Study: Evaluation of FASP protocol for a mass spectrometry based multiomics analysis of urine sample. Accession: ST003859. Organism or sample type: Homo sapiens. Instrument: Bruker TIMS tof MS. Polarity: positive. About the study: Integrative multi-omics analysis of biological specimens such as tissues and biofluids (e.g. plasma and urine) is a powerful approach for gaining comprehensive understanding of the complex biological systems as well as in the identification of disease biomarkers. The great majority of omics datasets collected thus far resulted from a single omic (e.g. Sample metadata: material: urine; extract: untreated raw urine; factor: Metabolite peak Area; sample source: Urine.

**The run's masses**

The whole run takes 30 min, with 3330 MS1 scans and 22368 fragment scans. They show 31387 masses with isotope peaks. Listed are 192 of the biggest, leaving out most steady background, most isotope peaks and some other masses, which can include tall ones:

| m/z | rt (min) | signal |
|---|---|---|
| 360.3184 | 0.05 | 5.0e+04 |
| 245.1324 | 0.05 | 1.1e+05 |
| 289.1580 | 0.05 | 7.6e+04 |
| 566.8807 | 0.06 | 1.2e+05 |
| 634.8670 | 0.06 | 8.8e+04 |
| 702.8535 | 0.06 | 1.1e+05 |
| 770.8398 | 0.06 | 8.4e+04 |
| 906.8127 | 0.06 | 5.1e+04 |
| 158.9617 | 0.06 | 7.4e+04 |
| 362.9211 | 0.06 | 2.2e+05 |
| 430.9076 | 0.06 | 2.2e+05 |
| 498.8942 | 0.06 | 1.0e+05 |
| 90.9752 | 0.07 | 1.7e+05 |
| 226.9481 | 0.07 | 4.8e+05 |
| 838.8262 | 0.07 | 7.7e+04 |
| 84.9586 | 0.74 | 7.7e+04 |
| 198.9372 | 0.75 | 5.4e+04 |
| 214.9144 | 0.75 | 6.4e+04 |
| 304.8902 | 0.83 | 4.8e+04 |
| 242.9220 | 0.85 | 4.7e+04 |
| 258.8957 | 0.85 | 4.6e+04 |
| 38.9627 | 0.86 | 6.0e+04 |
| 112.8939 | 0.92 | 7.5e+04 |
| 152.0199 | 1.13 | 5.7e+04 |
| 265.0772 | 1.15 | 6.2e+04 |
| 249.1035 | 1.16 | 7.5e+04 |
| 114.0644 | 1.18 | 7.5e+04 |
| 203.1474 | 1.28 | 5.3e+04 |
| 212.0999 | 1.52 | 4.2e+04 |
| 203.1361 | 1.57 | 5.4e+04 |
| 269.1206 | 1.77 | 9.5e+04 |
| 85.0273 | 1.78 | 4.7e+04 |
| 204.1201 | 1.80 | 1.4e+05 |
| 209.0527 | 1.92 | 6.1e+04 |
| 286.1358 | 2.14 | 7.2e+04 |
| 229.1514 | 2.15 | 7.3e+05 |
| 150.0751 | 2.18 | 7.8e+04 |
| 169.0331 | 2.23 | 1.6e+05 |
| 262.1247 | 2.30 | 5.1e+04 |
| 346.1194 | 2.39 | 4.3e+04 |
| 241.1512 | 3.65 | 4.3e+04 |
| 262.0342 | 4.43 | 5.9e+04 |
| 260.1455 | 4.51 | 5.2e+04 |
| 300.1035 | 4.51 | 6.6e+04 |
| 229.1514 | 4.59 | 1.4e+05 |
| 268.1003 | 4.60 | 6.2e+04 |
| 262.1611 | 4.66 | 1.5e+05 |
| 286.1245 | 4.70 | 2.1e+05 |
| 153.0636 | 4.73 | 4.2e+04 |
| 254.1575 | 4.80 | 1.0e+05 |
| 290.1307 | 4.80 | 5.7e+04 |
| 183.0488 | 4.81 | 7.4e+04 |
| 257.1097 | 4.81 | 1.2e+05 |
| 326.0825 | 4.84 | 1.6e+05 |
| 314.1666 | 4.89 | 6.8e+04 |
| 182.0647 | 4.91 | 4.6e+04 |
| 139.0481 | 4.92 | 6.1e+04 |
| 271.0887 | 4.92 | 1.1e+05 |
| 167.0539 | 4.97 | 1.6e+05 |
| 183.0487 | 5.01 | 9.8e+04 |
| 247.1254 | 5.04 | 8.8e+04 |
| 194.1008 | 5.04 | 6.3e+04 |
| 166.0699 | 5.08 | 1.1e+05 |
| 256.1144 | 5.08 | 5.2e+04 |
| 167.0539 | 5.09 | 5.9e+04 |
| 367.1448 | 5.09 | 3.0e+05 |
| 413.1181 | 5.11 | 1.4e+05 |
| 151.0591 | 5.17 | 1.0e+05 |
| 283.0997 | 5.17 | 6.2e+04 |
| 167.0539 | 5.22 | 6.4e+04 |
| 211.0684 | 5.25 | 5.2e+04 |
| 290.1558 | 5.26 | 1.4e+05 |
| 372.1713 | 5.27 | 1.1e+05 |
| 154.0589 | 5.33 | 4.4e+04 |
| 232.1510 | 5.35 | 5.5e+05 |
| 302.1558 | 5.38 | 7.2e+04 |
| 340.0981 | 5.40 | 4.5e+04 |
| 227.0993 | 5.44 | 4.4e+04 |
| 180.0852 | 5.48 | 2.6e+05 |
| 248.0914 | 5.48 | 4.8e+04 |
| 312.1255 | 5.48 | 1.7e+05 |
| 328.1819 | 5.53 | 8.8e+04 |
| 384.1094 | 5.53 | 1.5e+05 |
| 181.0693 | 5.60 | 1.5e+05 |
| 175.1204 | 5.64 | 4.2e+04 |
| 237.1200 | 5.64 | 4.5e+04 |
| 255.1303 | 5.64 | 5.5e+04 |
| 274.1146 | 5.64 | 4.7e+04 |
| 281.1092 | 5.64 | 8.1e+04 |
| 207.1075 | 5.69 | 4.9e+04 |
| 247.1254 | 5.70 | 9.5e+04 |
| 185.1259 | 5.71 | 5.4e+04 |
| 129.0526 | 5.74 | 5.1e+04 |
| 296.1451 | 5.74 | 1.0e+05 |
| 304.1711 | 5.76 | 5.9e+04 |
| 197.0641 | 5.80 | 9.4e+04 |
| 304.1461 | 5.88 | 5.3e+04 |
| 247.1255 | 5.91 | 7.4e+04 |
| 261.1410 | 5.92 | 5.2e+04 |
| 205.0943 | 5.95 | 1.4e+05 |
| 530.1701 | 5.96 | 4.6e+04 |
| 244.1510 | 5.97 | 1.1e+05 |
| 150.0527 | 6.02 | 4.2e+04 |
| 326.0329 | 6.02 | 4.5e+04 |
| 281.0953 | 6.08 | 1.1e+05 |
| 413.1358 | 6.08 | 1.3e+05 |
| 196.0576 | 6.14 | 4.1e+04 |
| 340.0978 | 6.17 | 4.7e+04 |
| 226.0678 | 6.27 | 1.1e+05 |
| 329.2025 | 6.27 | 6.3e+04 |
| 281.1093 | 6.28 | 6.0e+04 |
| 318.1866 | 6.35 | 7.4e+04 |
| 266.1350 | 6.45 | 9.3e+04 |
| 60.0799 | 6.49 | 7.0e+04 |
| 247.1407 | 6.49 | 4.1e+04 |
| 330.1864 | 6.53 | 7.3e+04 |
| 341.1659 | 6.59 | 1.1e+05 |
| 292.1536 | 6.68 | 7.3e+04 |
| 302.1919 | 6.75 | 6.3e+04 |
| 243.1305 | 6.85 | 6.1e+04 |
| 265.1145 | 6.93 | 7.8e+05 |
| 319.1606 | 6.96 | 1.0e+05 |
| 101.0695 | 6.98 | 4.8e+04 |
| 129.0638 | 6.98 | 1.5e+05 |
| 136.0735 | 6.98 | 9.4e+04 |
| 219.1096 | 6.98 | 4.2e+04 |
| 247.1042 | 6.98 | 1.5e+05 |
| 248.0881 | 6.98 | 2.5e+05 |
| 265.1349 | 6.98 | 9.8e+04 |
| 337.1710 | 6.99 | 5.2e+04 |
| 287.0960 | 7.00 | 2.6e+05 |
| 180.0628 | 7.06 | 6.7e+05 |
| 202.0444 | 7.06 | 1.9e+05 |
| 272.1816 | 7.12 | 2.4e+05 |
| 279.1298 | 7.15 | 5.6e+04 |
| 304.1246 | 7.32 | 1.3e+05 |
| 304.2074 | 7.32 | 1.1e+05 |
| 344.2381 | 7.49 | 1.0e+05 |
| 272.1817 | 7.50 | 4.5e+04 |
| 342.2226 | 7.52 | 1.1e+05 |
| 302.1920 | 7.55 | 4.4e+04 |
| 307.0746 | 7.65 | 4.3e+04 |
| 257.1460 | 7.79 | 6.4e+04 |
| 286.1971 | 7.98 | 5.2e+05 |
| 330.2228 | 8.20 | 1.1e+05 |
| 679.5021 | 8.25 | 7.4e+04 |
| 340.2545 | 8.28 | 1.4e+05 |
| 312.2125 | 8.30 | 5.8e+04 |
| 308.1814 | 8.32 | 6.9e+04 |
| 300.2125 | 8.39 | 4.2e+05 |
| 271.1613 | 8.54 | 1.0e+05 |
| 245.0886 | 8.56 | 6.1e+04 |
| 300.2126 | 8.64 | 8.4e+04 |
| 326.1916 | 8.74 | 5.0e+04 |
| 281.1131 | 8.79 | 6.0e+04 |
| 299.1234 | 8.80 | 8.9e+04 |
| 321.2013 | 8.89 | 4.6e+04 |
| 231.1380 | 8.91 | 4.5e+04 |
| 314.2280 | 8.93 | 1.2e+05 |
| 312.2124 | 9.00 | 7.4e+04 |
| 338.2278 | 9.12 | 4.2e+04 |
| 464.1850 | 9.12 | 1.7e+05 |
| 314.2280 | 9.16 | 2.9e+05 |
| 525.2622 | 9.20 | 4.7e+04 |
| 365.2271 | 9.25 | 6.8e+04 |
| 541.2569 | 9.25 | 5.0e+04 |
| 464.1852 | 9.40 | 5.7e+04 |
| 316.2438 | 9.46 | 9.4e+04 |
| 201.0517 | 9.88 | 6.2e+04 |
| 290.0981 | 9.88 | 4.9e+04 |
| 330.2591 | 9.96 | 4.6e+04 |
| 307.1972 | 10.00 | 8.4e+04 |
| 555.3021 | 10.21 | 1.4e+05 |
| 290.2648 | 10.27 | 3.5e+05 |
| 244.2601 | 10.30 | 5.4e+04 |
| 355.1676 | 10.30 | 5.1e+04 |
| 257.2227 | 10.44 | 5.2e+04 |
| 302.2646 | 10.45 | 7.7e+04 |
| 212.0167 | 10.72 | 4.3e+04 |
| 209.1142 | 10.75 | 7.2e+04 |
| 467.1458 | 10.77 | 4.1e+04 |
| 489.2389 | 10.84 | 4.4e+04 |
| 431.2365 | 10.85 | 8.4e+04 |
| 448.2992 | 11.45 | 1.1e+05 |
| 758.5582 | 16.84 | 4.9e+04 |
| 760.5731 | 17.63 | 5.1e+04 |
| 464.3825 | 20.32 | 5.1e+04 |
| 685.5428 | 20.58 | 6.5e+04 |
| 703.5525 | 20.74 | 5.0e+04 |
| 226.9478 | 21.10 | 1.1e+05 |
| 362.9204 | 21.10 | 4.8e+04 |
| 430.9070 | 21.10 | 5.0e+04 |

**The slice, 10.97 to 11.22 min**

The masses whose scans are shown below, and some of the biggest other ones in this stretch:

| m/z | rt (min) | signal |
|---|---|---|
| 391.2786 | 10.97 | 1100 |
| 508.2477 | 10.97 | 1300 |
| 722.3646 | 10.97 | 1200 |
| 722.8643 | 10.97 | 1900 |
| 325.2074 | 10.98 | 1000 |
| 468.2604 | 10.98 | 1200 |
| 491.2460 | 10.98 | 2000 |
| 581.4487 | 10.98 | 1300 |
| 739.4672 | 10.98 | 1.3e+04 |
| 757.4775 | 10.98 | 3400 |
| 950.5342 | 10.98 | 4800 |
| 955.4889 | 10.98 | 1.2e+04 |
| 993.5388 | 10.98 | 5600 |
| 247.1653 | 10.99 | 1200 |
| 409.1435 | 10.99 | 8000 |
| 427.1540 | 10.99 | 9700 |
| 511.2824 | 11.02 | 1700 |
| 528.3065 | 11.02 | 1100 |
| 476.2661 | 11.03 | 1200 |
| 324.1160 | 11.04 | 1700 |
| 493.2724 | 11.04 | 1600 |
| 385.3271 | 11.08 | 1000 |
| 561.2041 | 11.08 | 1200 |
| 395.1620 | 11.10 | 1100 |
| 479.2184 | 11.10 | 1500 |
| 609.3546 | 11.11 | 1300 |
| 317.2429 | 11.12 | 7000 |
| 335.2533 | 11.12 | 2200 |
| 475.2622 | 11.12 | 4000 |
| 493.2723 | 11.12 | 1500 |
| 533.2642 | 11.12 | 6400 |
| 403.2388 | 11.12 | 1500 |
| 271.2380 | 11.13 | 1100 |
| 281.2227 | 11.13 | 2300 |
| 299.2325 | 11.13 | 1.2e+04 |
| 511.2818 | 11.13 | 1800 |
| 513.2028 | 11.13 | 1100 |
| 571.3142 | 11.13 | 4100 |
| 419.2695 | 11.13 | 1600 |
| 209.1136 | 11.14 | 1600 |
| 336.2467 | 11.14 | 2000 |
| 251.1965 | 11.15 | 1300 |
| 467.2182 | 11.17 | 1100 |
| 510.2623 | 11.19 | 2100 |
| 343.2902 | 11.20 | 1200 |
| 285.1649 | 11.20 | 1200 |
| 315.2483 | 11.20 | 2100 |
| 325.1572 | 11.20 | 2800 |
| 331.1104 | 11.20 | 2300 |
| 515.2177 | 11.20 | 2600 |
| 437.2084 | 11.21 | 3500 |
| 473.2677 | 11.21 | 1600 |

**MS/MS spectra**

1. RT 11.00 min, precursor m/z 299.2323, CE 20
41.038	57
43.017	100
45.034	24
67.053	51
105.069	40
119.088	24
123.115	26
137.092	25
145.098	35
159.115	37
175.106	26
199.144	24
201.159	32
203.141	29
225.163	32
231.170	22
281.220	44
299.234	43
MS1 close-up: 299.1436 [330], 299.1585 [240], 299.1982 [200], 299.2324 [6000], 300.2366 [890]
The ion is C21H31O+. This scan alone may not settle the call.
Possible structures for C21H30O [M+H]+ (probability): C#CC1CCC2C3CC=C4CC(O)CCC4(C)C3CCC12C: 4%; C=CC1=CCC2C3CCC4CC(=O)CCC4(C)C3CC(C)C12: 3%; C=CC1=CCC2C3CCC4CC(=O)CCC4(C)C3CCC12C: 3%; none of these: 90%
Assigned peaks: m/z 299.234 precursor; m/z 225.163 C17H21+ loss of C4H10O; m/z 203.141 C14H19O+ loss of C7H12; m/z 159.115 C12H15+; m/z 123.115 C9H15+; m/z 105.069 C8H9+; m/z 67.053 C5H7+; m/z 45.034 C2H5O+; m/z 43.017 C2H3O+; m/z 41.038 C3H5+

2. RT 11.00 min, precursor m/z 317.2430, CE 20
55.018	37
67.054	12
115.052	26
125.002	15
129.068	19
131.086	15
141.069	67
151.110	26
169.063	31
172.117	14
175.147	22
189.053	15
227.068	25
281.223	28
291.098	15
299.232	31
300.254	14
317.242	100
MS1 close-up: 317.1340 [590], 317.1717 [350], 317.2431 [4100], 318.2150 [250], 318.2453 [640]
The ion is C21H33O2+. This scan alone may not settle the call.
Possible structures for C21H32O2 [M+H]+ (probability): 5beta-pregnan-3,20-dione, CC(=O)C1CCC2C3CCC4CC(=O)CCC4(C)C3CCC12C: 21%; pregnenolone, CC(=O)C1CCC2C3CC=C4CC(O)CCC4(C)C3CCC12C: 4%; Cyclopregnol, CC(=O)C1CCC2C3CC(O)C45CC4CCC5(C)C3CCC12C: 4%; CC(=O)C1CCC2C3CCC4CCC(=O)CC4(C)C3CCC12C: 3%; none of these: 68%
Assigned peaks: m/z 299.232 C21H31O+ loss of H2O; m/z 281.223 C21H29+ loss of 2 H2O; m/z 175.147 C13H19+; m/z 151.110 C10H15O+; m/z 141.069 C11H9+; m/z 131.086 C10H11+; m/z 129.068 C10H9+; m/z 67.054 C5H7+; m/z 55.018 C3H3O+

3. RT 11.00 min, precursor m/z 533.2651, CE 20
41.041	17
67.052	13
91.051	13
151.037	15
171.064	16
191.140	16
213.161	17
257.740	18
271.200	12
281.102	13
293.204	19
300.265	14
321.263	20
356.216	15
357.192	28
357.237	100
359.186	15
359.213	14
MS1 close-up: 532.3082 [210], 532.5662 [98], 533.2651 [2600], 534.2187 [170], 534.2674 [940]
Tentative composition C27H42NaO9+. This scan alone may not settle the call.
Assigned peaks: m/z 359.186 C21H27O5+; m/z 357.237 C21H34NaO3+; m/z 357.192 C18H29O7+; m/z 321.263 C17H37O5+; m/z 293.204 C16H30NaO3+; m/z 281.102 C14H17O6+; m/z 271.200 C17H28NaO+; m/z 171.064 C8H11O4+

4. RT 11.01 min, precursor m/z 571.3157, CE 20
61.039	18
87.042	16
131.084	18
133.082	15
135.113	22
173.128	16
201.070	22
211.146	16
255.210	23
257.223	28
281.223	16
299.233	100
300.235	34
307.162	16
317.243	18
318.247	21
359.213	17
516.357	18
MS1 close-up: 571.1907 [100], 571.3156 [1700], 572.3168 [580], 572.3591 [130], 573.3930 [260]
By mass alone: 87.042 C4H7O2+. Formula: undetermined. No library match.

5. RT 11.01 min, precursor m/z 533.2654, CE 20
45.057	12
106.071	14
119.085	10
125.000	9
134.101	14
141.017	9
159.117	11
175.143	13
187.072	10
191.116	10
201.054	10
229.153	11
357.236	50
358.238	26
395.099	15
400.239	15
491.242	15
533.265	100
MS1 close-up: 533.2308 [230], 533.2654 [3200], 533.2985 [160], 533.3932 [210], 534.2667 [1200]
Tentative composition C27H42NaO9+. This scan alone may not settle the call.
Assigned peaks: m/z 533.265 precursor; m/z 357.236 C21H34NaO3+; m/z 229.153 C14H22NaO+; m/z 201.054 C12H9O3+; m/z 159.117 C12H15+; m/z 119.085 C9H11+

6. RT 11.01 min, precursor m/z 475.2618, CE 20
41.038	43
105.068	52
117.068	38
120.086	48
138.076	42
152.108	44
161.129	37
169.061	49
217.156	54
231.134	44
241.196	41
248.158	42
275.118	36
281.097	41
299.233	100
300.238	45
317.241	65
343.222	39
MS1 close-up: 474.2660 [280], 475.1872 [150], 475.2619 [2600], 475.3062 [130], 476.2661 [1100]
Tentative composition C27H39O7+. This scan alone may not settle the call.

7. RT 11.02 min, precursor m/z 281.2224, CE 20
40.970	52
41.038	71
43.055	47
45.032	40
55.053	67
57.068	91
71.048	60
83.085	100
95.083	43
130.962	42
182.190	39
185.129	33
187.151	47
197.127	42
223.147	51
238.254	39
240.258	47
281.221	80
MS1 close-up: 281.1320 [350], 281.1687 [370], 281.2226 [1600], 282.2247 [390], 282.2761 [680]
By mass alone: 83.085 C6H11+, 57.068 C4H9+, 55.053 C4H7+, 45.032 C2H5O+, 43.055 C3H7+, 41.038 C3H5+. Tentative formulas, best first: C21H29+ 0.23; C16H29N2O2+ 0.13. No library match.

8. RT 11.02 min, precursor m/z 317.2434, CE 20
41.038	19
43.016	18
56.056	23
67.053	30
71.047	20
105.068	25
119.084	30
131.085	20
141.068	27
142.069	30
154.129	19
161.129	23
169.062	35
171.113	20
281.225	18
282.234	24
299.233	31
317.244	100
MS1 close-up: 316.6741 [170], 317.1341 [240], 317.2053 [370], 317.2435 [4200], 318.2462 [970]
The ion is C21H33O2+. This scan alone may not settle the call.

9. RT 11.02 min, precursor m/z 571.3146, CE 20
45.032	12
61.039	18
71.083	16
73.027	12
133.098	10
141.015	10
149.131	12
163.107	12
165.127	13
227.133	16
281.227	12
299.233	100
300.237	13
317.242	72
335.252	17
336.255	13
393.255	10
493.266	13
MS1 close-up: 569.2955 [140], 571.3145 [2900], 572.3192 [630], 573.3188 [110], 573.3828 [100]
Mass differences fit C6H6 to 493.266. By mass alone: 73.027 C3H5O2+, 45.032 C2H5O+. Formula: undetermined. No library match.

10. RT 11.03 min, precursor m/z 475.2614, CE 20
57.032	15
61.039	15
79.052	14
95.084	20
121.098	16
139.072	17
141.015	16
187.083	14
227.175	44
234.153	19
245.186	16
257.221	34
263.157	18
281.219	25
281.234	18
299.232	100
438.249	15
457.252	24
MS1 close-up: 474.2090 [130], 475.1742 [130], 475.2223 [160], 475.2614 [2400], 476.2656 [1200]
Tentative composition C27H39O7+. This scan alone may not settle the call. Some main peaks are unassigned, so the spectrum may be mixed.

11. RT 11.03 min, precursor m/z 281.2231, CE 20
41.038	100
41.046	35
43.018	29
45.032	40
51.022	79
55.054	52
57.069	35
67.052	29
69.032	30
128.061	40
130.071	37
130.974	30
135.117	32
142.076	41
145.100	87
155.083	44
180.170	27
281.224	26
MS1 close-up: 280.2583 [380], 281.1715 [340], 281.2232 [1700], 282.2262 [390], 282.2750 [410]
By mass alone: 135.117 C10H15+, 57.069 C4H9+, 55.054 C4H7+, 45.032 C2H5O+, 43.018 C2H3O+, 41.038 C3H5+. Formula: undetermined. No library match.

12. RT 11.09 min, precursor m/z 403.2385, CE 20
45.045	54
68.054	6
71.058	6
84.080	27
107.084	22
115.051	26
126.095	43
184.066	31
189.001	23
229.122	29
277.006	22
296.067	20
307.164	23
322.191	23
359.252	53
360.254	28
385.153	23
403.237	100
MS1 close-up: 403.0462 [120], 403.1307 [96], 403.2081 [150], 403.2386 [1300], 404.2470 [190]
Mass differences fit CO2 to 359.252. By mass alone: 84.080 C5H10N+, 71.058 C3H7N2+. Often a marker: 84.080 (lysine or pipecolate immonium); isomers are possible. Formula: undetermined. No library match.

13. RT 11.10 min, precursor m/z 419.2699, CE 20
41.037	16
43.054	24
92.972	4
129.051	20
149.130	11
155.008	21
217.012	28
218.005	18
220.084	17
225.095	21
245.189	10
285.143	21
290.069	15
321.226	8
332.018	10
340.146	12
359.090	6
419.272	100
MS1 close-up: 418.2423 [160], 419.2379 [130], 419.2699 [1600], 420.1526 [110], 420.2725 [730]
By mass alone: 43.054 C3H7+, 41.037 C3H5+. Formula: undetermined. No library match.

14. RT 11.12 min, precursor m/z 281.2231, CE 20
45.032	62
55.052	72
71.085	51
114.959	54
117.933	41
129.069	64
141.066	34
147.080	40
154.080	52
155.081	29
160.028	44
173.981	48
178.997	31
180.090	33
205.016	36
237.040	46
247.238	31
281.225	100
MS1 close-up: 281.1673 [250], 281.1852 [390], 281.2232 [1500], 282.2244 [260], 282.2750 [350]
Tentative composition C21H29+. Another ion of the same compound would help confirm this. Some main peaks are unassigned, so the spectrum may be mixed.

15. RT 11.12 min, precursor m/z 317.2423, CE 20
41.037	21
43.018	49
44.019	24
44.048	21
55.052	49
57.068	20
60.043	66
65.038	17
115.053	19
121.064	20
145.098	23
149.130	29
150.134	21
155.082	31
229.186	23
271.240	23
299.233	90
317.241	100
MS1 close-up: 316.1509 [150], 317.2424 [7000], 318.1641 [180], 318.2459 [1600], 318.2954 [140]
Mass differences fit H2O to 299.233, CH2O2 to 271.240. Tentative formulas, best first: C16H33N2O4+ 0.57. If right, neutral C16H32N2O4, [M+H]+. If C16H33N2O4+: fragments: 299.233 C16H31N2O3+, 155.082 C7H11N2O2+, 149.130 C11H17+, 145.098 C6H13N2O2+, 121.064 C8H9O+, 115.053 C9H7+, 65.038 C5H5+, 60.043 C2H6NO+, 55.052 C4H7+, 44.048 C2H6N+, 43.018 C2H3O+, 41.037 C3H5+. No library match.

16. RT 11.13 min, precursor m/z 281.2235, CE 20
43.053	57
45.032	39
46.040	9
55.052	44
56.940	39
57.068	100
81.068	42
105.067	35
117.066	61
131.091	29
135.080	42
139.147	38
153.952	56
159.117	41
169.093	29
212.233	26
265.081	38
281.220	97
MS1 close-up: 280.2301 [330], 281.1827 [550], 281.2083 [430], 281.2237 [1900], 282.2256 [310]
By mass alone: 139.147 C10H19+, 57.068 C4H9+, 45.032 C2H5O+, 43.053 C3H7+. Formula: undetermined. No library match.

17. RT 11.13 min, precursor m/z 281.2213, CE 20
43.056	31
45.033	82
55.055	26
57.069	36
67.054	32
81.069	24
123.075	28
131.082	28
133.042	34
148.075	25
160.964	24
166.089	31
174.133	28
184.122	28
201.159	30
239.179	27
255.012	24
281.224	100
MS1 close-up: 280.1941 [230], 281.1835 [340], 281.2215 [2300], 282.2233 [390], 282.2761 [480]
By mass alone: 57.069 C4H9+, 55.055 C4H7+, 45.033 C2H5O+. Formula: undetermined. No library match.

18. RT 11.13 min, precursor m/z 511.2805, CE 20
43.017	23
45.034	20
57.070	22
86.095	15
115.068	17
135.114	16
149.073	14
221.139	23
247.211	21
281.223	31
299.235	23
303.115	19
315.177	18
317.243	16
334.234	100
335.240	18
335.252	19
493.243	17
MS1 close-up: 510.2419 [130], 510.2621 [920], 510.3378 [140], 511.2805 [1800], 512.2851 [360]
Mass differences fit C6H8O6 to 335.252. By mass alone: 86.095 C5H12N+, 57.070 C4H9+, 45.034 C2H5O+, 43.017 C2H3O+. Often a marker: 86.095 (leucine or isoleucine immonium); isomers are possible. Tentative formulas, best first: C26H43N2O6S+ 0.15. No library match.

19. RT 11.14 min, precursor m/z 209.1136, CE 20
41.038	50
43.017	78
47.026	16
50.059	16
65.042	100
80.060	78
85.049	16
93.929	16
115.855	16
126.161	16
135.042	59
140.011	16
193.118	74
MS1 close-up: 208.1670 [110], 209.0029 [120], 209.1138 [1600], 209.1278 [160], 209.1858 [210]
Tentative composition C12H17O3+. This scan alone may not settle the call. Some main peaks are unassigned, so the spectrum may be mixed.

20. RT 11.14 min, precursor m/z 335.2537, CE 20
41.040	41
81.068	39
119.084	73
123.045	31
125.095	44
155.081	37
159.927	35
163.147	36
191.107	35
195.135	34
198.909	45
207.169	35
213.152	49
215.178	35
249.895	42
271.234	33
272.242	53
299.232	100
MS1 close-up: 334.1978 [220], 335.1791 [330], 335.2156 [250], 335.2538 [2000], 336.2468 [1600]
Tentative composition C21H35O3+. This scan alone may not settle the call. Some main peaks are unassigned, so the spectrum may be mixed.

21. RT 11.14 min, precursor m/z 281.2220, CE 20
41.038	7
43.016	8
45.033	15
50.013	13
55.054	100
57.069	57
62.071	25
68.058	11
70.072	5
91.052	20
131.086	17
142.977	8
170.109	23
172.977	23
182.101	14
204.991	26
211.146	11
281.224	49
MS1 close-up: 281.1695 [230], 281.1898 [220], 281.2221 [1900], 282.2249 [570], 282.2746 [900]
By mass alone: 57.069 C4H9+, 55.054 C4H7+, 45.033 C2H5O+, 43.016 C2H3O+, 41.038 C3H5+. Tentative formulas, best first: C21H29+ 0.31; C16H29N2O2+ 0.14. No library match.

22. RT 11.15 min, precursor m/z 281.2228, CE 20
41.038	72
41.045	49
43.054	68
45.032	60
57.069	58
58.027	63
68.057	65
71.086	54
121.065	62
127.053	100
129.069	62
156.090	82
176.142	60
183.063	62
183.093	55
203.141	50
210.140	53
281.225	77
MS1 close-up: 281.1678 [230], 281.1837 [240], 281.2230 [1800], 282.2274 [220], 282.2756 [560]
By mass alone: 71.086 C5H11+, 58.027 C2H4NO+, 57.069 C4H9+, 45.032 C2H5O+, 43.054 C3H7+, 41.038 C3H5+. Formula: undetermined. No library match.

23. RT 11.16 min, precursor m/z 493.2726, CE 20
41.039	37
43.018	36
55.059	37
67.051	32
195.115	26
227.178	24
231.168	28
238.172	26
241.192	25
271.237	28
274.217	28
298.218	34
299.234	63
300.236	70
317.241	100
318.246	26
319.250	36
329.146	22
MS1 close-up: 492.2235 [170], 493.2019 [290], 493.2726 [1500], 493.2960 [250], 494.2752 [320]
Tentative composition C27H41O8+. This scan alone may not settle the call. Some main peaks are unassigned, so the spectrum may be mixed.

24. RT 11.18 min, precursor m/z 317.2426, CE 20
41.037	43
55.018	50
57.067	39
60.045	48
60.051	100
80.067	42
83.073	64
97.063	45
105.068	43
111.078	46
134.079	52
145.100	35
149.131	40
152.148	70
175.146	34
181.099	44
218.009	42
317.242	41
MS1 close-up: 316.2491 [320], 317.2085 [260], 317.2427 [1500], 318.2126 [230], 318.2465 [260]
By mass alone: 134.079 C5H12NO3+, 60.045 C2H6NO+, 55.018 C3H3O+, 41.037 C3H5+. Formula: undetermined. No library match.

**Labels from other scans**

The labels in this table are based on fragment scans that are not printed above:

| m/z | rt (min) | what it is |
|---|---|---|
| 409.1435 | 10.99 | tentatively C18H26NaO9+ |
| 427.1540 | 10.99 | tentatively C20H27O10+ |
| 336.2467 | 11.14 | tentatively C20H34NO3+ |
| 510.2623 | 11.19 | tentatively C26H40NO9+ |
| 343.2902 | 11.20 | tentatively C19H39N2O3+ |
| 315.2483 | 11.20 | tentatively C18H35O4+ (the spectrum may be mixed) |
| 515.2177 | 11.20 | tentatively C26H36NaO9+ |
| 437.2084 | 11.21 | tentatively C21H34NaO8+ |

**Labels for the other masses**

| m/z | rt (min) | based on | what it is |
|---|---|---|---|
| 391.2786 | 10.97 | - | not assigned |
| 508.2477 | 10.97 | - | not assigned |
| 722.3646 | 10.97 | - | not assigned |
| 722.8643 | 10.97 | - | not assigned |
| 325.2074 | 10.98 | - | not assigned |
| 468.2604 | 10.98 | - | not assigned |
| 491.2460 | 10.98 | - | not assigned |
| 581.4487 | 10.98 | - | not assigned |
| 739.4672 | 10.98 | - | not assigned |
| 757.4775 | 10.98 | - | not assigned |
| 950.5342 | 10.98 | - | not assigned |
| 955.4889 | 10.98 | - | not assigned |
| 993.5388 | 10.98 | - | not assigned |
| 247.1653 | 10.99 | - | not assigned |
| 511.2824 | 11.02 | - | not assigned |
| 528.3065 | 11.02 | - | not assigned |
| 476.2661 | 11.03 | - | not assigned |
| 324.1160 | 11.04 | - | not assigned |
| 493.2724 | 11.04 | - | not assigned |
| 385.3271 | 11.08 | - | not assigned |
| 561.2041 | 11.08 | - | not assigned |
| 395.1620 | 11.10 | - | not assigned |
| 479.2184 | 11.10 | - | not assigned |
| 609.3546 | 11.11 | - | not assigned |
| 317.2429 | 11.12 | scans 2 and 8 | probably C21H33O2+ |
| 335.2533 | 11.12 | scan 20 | tentatively C21H35O3+ (the spectrum may be mixed) |
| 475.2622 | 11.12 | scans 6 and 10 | tentatively C27H39O7+ |
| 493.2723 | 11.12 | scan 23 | tentatively C27H41O8+ (the spectrum may be mixed) |
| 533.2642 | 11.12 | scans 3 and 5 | tentatively C27H42NaO9+ |
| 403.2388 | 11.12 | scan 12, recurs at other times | not assigned (perhaps background, or a peak's tail) |
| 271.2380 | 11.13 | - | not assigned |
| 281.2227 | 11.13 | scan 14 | tentatively C21H29+ (the spectrum may be mixed) |
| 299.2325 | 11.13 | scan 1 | probably C21H31O+ |
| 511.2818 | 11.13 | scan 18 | not assigned |
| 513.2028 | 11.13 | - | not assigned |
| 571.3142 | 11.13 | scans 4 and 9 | not assigned |
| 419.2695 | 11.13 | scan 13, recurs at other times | not assigned (perhaps background, or a peak's tail) |
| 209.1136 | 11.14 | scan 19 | tentatively C12H17O3+ (the spectrum may be mixed) |
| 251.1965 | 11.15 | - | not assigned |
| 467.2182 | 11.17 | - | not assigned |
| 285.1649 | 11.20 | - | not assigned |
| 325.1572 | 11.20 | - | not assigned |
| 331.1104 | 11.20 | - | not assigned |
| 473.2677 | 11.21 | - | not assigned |